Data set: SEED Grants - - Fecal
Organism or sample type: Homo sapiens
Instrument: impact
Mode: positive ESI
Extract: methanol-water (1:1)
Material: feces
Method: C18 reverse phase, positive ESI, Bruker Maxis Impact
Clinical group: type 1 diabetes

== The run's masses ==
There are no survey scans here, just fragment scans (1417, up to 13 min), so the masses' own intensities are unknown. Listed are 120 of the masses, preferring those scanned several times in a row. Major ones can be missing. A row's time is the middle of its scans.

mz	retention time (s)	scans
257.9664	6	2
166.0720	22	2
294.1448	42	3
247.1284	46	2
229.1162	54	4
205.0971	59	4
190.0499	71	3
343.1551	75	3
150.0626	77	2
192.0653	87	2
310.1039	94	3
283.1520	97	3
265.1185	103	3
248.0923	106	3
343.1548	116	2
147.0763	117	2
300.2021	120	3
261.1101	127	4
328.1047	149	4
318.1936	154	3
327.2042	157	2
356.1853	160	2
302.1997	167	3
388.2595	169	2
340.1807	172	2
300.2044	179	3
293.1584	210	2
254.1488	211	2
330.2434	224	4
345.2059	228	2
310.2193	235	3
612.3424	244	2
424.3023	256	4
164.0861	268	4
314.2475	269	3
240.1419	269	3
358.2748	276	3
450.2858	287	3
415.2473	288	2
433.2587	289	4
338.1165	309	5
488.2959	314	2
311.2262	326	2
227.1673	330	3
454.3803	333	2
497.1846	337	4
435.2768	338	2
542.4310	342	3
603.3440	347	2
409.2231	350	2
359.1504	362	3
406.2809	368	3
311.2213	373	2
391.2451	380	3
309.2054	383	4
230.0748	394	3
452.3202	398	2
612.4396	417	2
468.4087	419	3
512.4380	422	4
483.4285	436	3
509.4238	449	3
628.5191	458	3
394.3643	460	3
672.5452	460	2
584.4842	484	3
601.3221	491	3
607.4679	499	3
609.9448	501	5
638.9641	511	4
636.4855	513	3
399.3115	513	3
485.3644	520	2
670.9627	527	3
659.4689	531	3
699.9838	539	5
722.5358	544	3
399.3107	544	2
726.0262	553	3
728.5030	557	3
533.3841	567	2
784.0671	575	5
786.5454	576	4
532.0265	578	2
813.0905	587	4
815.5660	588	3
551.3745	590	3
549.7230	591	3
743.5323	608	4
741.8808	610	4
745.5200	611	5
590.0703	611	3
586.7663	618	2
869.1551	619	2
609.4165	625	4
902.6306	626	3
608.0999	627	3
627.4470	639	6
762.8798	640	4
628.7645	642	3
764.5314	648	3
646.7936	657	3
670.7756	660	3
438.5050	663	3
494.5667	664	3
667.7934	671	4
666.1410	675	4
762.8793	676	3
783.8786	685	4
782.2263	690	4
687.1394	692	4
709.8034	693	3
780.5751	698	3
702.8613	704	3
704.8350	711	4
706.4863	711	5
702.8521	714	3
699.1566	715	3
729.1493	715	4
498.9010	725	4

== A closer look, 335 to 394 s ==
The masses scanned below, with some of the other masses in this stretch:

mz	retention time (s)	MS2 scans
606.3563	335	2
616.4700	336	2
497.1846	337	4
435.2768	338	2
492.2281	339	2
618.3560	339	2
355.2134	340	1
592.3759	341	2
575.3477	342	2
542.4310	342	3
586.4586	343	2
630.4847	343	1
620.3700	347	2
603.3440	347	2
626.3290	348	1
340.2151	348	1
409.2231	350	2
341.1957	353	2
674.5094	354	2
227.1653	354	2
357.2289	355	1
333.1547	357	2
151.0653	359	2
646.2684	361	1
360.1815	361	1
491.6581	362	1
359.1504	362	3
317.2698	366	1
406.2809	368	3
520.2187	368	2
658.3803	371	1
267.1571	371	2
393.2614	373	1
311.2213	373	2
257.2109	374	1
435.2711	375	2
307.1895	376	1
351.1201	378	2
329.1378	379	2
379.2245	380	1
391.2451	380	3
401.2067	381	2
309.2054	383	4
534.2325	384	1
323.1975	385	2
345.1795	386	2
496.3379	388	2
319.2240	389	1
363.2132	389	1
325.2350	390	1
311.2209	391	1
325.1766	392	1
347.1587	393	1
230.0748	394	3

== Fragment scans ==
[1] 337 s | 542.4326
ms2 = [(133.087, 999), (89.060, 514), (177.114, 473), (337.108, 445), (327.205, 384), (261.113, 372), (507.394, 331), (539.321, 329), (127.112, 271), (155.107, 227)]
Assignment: Neutral losses: H2O + NH3 to 507.394. Low-mass fragments fit 89.060 C4H9O2+.

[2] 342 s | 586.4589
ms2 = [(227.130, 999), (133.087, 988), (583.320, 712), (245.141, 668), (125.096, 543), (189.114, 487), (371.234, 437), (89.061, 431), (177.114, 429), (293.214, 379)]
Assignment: Low-mass fragments fit 89.061 C4H9O2+.

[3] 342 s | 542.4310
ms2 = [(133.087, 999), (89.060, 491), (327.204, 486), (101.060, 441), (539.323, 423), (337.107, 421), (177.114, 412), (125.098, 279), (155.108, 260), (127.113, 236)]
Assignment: Low-mass fragments fit 127.113 C8H15O+, 89.060 C4H9O2+.

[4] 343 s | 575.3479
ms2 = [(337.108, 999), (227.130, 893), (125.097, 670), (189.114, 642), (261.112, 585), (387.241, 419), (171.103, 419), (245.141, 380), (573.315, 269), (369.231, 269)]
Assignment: Best ion formula, uncertain: C29H51O11+.
Annotated peaks:
387.241 C20H35O7+
337.108 C13H21O10+
261.112 C15H17O4+
245.141 C12H21O5+
189.114 C9H17O4+
171.103 C9H15O3+
125.097 C8H13O+

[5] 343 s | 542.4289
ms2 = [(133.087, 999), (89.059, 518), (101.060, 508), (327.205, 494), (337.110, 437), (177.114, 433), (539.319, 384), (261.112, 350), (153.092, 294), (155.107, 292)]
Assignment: Low-mass fragments fit 89.059 C4H9O2+.

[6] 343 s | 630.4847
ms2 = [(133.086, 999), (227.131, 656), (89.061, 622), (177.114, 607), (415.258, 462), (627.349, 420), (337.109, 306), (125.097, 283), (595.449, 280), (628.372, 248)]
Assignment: Neutral losses: H2O + NH3 to 595.449. Low-mass fragments fit 89.061 C4H9O2+.

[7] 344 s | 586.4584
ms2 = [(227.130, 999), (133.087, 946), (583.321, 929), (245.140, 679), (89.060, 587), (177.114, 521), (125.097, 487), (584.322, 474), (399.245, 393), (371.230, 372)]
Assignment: Low-mass fragments fit 89.060 C4H9O2+.

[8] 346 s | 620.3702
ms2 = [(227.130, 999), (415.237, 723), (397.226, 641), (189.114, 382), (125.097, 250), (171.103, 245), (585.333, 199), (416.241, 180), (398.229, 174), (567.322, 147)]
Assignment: Best ion formula, uncertain: C30H54NO12+. A better scan would help confirm this. Estimated probability 0.58.
Annotated peaks:
171.103 C9H15O3+
125.097 C8H13O+

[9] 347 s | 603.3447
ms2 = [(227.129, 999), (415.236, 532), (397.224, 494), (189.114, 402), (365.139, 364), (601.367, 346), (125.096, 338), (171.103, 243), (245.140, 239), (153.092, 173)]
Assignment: Best ion formula, uncertain: C30H51O12+.
Annotated peaks:
415.236 C21H35O8+
397.224 C21H33O7+
245.140 C12H21O5+
227.129 C12H19O4+
171.103 C9H15O3+
153.092 C9H13O2+
125.096 C8H13O+

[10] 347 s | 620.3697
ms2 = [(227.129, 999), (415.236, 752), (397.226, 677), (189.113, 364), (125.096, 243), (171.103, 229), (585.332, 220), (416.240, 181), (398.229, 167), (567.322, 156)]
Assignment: Best ion formula, uncertain: C30H54NO12+. A better scan would help confirm this. Estimated probability 0.77.
Annotated peaks:
585.332 C30H49O11+
415.236 C21H35O8+
189.113 C9H17O4+
171.103 C9H15O3+
125.096 C8H13O+

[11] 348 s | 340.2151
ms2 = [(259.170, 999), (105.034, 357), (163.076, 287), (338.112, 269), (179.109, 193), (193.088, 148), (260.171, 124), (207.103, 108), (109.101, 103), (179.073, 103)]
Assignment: Low-mass fragments fit 109.101 C8H13+.

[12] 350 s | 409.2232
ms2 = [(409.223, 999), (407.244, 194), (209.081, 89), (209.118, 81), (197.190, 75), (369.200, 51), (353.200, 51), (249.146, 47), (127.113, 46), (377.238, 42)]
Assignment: Unknown.

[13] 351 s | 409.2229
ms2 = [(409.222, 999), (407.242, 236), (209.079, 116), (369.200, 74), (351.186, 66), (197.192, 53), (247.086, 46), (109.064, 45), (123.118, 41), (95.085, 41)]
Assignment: Low-mass fragments fit 123.118 C9H15+.

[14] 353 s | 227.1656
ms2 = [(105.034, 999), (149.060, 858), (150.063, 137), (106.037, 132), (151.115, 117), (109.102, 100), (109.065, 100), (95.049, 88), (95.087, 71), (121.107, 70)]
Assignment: Best ion formula, uncertain: C13H23O3+. Another ion of the same compound would help confirm this. Some main peaks are unassigned, so the spectrum may be mixed.

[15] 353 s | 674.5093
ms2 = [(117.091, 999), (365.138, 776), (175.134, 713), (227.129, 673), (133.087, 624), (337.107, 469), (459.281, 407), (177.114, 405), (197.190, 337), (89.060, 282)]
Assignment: Best ion formula, uncertain: C33H72NO12+. The call may need more than this one scan. Estimated probability 0.76.
Annotated peaks:
459.281 C20H43O11+
227.129 C12H19O4+
197.190 C13H25O+
175.134 C9H19O3+
133.087 C6H13O3+
117.091 C6H13O2+
89.060 C4H9O2+

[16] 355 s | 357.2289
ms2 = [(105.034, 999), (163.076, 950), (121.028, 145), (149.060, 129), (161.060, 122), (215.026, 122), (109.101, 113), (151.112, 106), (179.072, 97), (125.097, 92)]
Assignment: Ranked ion formulas (unconfirmed): C19H33O6+ 0.48. Low-mass fragments fit 109.101 C8H13+.

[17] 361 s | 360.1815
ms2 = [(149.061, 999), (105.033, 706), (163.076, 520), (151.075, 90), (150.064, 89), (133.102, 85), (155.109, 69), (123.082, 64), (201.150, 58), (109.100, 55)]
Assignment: Tentatively Di(propylene glycol) dibenzoate, CC(COCC(C)OC(=O)c1ccccc1)OC(=O)c1ccccc1 or a related isomer (C20H22O5, [M+NH4]+). Estimated probability 0.62. Likely class: Benzene and substituted derivatives.
Annotated peaks:
163.076 C10H11O2+
151.075 C9H11O2+
149.061 C9H9O2+
133.102 C10H13+
123.082 C8H11O+
109.100 C8H13+
105.033 C7H5O+
Chance of each structure for C20H22O5 [M+NH4]+:
Di(propylene glycol) dibenzoate, CC(COCC(C)OC(=O)c1ccccc1)OC(=O)c1ccccc1 (0.43)
2-(2-benzoyloxypropoxy)propyl benzoate, CC(COC(=O)c1ccccc1)OCC(C)OC(=O)c1ccccc1 (0.16)
2-(1-benzoyloxypropan-2-yloxy)propyl benzoate, CC(COC(=O)c1ccccc1)OC(C)COC(=O)c1ccccc1 (0.10)
3-(3-benzoyloxypropoxy)propyl benzoate, O=C(OCCCOCCCOC(=O)c1ccccc1)c1ccccc1 (0.08)
other (0.23)

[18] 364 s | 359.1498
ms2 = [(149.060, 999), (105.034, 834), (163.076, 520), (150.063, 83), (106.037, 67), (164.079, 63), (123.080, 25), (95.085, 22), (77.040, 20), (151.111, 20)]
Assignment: Likely Triethylene glycol dibenzoate, O=C(OCCOCCOCCOC(=O)c1ccccc1)c1ccccc1 (C20H22O6, [M+H]+). Estimated probability 0.85.
Annotated peaks:
163.076 C10H11O2+
149.060 C9H9O2+ (piece *CCOC(=O)c1ccccc1)
105.034 C7H5O+ benzoyl
Chance of each structure for C20H22O6 [M+H]+:
Triethylene glycol dibenzoate, O=C(OCCOCCOCCOC(=O)c1ccccc1)c1ccccc1 (0.85)
other (0.15)

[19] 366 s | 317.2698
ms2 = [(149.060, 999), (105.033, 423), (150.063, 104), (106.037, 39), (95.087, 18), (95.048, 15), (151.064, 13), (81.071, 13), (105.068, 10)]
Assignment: Ion C18H37O4+, likely [M+H]+ of C18H36O4; structure open.

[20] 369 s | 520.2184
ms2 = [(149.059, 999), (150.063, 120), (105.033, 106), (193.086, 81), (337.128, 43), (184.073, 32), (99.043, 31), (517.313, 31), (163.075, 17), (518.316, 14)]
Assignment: Ion C26H34NO10+, likely [M+NH4]+ of C26H30O10; structure open. Estimated probability 0.97.
Annotated peaks:
337.128 C17H21O7+
193.086 C11H13O3+
149.059 C9H9O2+
105.033 C7H5O+
Chance of each structure for C26H30O10 [M+NH4]+:
O=C(CCC(=O)OCCOCCOC(=O)c1ccccc1)OCCOCCOC(=O)c1ccccc1 (in silico) (0.23)
other (0.77)

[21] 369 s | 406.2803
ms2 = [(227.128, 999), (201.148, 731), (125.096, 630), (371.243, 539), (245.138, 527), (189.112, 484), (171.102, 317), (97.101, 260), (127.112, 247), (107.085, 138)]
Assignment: Composition C20H40NO7+; not identified further. Estimated probability 1.00. Likely class: Glycerolipids.
Annotated peaks:
371.243 C20H35O6+
245.138 C12H21O5+
201.148 C11H21O3+
189.112 C9H17O4+
171.102 C9H15O3+
127.112 C8H15O+
125.096 C8H13O+
107.085 C8H11+
97.101 C7H13+

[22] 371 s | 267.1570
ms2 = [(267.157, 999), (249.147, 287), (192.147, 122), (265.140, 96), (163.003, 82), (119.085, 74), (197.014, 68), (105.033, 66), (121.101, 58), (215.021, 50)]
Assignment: Best ion formula, uncertain: C15H23O4+. A better scan would help confirm this.

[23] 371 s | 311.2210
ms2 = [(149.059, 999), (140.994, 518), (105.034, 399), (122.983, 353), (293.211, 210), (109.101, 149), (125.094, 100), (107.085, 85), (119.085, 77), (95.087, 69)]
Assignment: Best ion formula, uncertain: C18H31O4+. Estimated probability 0.57.
Annotated peaks:
293.211 C18H29O3+
149.059 C9H9O2+
119.085 C9H11+
109.101 C8H13+
107.085 C8H11+
105.034 C7H5O+

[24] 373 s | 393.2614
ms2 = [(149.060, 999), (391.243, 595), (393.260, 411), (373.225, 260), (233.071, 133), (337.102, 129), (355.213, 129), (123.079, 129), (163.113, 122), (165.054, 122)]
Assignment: Ranked ion formulas (unconfirmed): C23H37O5+ 0.24.

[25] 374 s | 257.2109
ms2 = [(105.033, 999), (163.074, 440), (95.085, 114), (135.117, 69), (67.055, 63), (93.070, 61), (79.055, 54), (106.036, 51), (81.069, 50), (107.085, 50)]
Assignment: Low-mass fragments fit 67.055 C5H7+.

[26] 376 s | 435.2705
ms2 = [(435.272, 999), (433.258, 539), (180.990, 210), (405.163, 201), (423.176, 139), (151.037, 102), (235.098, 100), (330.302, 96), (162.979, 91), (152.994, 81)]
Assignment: Unassigned.

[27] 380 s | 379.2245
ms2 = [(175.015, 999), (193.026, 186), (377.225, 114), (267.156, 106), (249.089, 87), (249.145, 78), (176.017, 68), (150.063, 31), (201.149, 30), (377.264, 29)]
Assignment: Best ion formula, uncertain: C23H32NaO3+. Another ion of the same compound would help confirm this. Estimated probability 0.77.
Annotated peaks:
249.145 C13H22NaO3+
249.089 C15H14NaO2+

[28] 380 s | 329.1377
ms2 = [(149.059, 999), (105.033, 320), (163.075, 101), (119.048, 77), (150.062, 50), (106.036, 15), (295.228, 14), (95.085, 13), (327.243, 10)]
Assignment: [M+H]+ of C19H20O5; best candidate, uncertain: 2-(2-benzoyloxyethoxy)ethyl 4-methylbenzoate, Cc1ccc(C(=O)OCCOCCOC(=O)c2ccccc2)cc1. Estimated probability 0.58.
Annotated peaks:
163.075 C10H11O2+
149.059 C9H9O2+
119.048 C8H7O+
105.033 C7H5O+
Chance of each structure for C19H20O5 [M+H]+:
2-(2-benzoyloxyethoxy)ethyl 4-methylbenzoate, Cc1ccc(C(=O)OCCOCCOC(=O)c2ccccc2)cc1 (0.58)
other (0.42)

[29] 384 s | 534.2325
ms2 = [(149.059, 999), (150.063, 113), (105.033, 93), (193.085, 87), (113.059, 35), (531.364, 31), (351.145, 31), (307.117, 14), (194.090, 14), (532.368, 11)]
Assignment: Ion C27H36NO10+, likely [M+NH4]+ of C27H32O10; structure open. Estimated probability 0.93. Likely class: Benzene and substituted derivatives.
Annotated peaks:
193.085 C11H13O3+
149.059 C9H9O2+
105.033 C7H5O+
Chance of each structure for C27H32O10 [M+NH4]+:
O=C(CCCC(=O)OCCOCCOC(=O)c1ccccc1)OCCOCCOC(=O)c1ccccc1 (in silico) (0.17)
CC(CC(=O)OCCOCCOC(=O)c1ccccc1)C(=O)OCCOCCOC(=O)c1ccccc1 (in silico) (0.03)
other (0.80)

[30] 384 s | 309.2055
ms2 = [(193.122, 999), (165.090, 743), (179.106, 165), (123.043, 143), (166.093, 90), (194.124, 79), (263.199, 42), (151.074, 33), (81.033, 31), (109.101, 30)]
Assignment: Composition C18H29O4+; not identified further. Estimated probability 1.00.
Annotated peaks:
263.199 C17H27O2+
193.122 C12H17O2+
179.106 C11H15O2+
165.090 C10H13O2+
123.043 C7H7O2+

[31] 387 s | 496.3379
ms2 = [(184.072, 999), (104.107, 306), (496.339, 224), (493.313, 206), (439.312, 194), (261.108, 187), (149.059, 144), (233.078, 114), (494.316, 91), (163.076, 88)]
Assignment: [M+H]+ of LPC 16:0, C24H50NO7P (rule-based lipid annotation). Branching and the place of the chain on the backbone are not determined.
Annotated peaks:
496.339 precursor
261.108 C8H22O7P+
184.072 C5H15NO4P+
163.076 C10H11O2+
149.059 C9H9O2+
104.107 C5H14NO+

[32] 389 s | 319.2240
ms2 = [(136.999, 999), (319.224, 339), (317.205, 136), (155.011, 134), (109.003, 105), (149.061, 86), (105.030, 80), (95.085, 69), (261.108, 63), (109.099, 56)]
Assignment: Ranked ion formulas (unconfirmed): C18H32NaO3+ 0.11.

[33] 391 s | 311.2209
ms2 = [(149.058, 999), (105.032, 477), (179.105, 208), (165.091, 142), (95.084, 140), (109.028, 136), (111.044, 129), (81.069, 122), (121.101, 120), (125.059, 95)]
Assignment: Best ion formula, uncertain: C18H31O4+. The call may need more than this one scan. Estimated probability 0.55.
Annotated peaks:
179.105 C11H15O2+
165.091 C10H13O2+
149.058 C9H9O2+
125.059 C7H9O2+
121.101 C9H13+
111.044 C6H7O2+
109.028 C6H5O2+
105.032 C7H5O+
95.084 C7H11+
81.069 C6H9+

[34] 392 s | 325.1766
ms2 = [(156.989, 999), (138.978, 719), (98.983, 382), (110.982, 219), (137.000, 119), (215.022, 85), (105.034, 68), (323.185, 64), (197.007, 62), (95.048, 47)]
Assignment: Ranked ion formulas (unconfirmed): C14H30O6P+ 0.38.

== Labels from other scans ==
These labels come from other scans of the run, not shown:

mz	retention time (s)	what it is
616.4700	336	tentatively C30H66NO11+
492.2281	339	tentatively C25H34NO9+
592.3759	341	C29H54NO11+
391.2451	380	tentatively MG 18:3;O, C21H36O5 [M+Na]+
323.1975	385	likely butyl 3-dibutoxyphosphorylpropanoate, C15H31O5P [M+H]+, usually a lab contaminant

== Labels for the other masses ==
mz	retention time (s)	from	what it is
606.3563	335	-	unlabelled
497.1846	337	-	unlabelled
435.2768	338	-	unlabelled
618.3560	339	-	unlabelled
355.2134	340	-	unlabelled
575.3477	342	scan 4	tentatively C29H51O11+
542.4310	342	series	probably a PEG-type polymer or detergent, in a series 44.026 Da apart in neutral mass
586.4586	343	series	probably a PEG-type polymer or detergent, in a series 44.026 Da apart in neutral mass
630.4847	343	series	probably a PEG-type polymer or detergent, in a series 44.026 Da apart in neutral mass
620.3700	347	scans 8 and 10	tentatively C30H54NO12+
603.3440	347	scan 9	tentatively C30H51O12+
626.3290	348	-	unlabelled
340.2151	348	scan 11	unlabelled
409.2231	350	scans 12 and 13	unlabelled
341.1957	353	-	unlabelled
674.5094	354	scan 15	tentatively C33H72NO12+, in a PEG-type series, so probably a contaminant
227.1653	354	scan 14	tentatively C13H23O3+ (the spectrum may be mixed)
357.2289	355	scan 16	unlabelled
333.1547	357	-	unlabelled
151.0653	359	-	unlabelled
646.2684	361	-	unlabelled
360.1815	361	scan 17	tentatively Di(propylene glycol) dibenzoate or an isomer, C20H22O5 [M+NH4]+, usually a lab contaminant
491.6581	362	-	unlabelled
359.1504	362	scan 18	likely Triethylene glycol dibenzoate, C20H22O6 [M+H]+, usually a lab contaminant
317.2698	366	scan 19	probably C18H36O4 [M+H]+
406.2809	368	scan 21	C20H40NO7+
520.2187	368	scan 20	probably C26H30O10 [M+NH4]+
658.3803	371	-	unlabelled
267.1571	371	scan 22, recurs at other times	tentatively C15H23O4+ (perhaps background, or a peak's tail)
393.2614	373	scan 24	unlabelled
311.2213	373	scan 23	tentatively C18H31O4+
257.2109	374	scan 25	unlabelled
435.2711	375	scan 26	unlabelled
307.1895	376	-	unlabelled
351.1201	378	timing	probably [M+Na]+ of the molecule that gives 329.1378 (tentatively 2-(2-benzoyloxyethoxy)ethyl 4-methylbenzoate), usually a lab contaminant
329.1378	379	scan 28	tentatively 2-(2-benzoyloxyethoxy)ethyl 4-methylbenzoate, C19H20O5 [M+H]+, usually a lab contaminant
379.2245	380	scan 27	tentatively C23H32NaO3+
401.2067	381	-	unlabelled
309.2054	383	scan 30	C18H29O4+
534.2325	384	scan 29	probably C27H32O10 [M+NH4]+
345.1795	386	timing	probably [M+Na]+ of the molecule that gives 323.1975 (likely butyl 3-dibutoxyphosphorylpropanoate), usually a lab contaminant
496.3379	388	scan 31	LPC 16:0, C24H50NO7P [M+H]+
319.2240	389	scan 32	unlabelled
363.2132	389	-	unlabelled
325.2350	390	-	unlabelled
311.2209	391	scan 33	tentatively C18H31O4+
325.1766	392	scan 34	unlabelled
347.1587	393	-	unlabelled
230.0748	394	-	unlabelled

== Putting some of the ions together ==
- At 379 s, 2 masses probably come from one molecule, tentatively 2-(2-benzoyloxyethoxy)ethyl 4-methylbenzoate (C19H20O5), usually a lab contaminant: 329.1378 [M+H]+ and 351.1201 [M+Na]+.
- At 385 s, 2 masses probably come from one molecule, likely butyl 3-dibutoxyphosphorylpropanoate (C15H31O5P), usually a lab contaminant: 323.1975 [M+H]+ and 345.1795 [M+Na]+.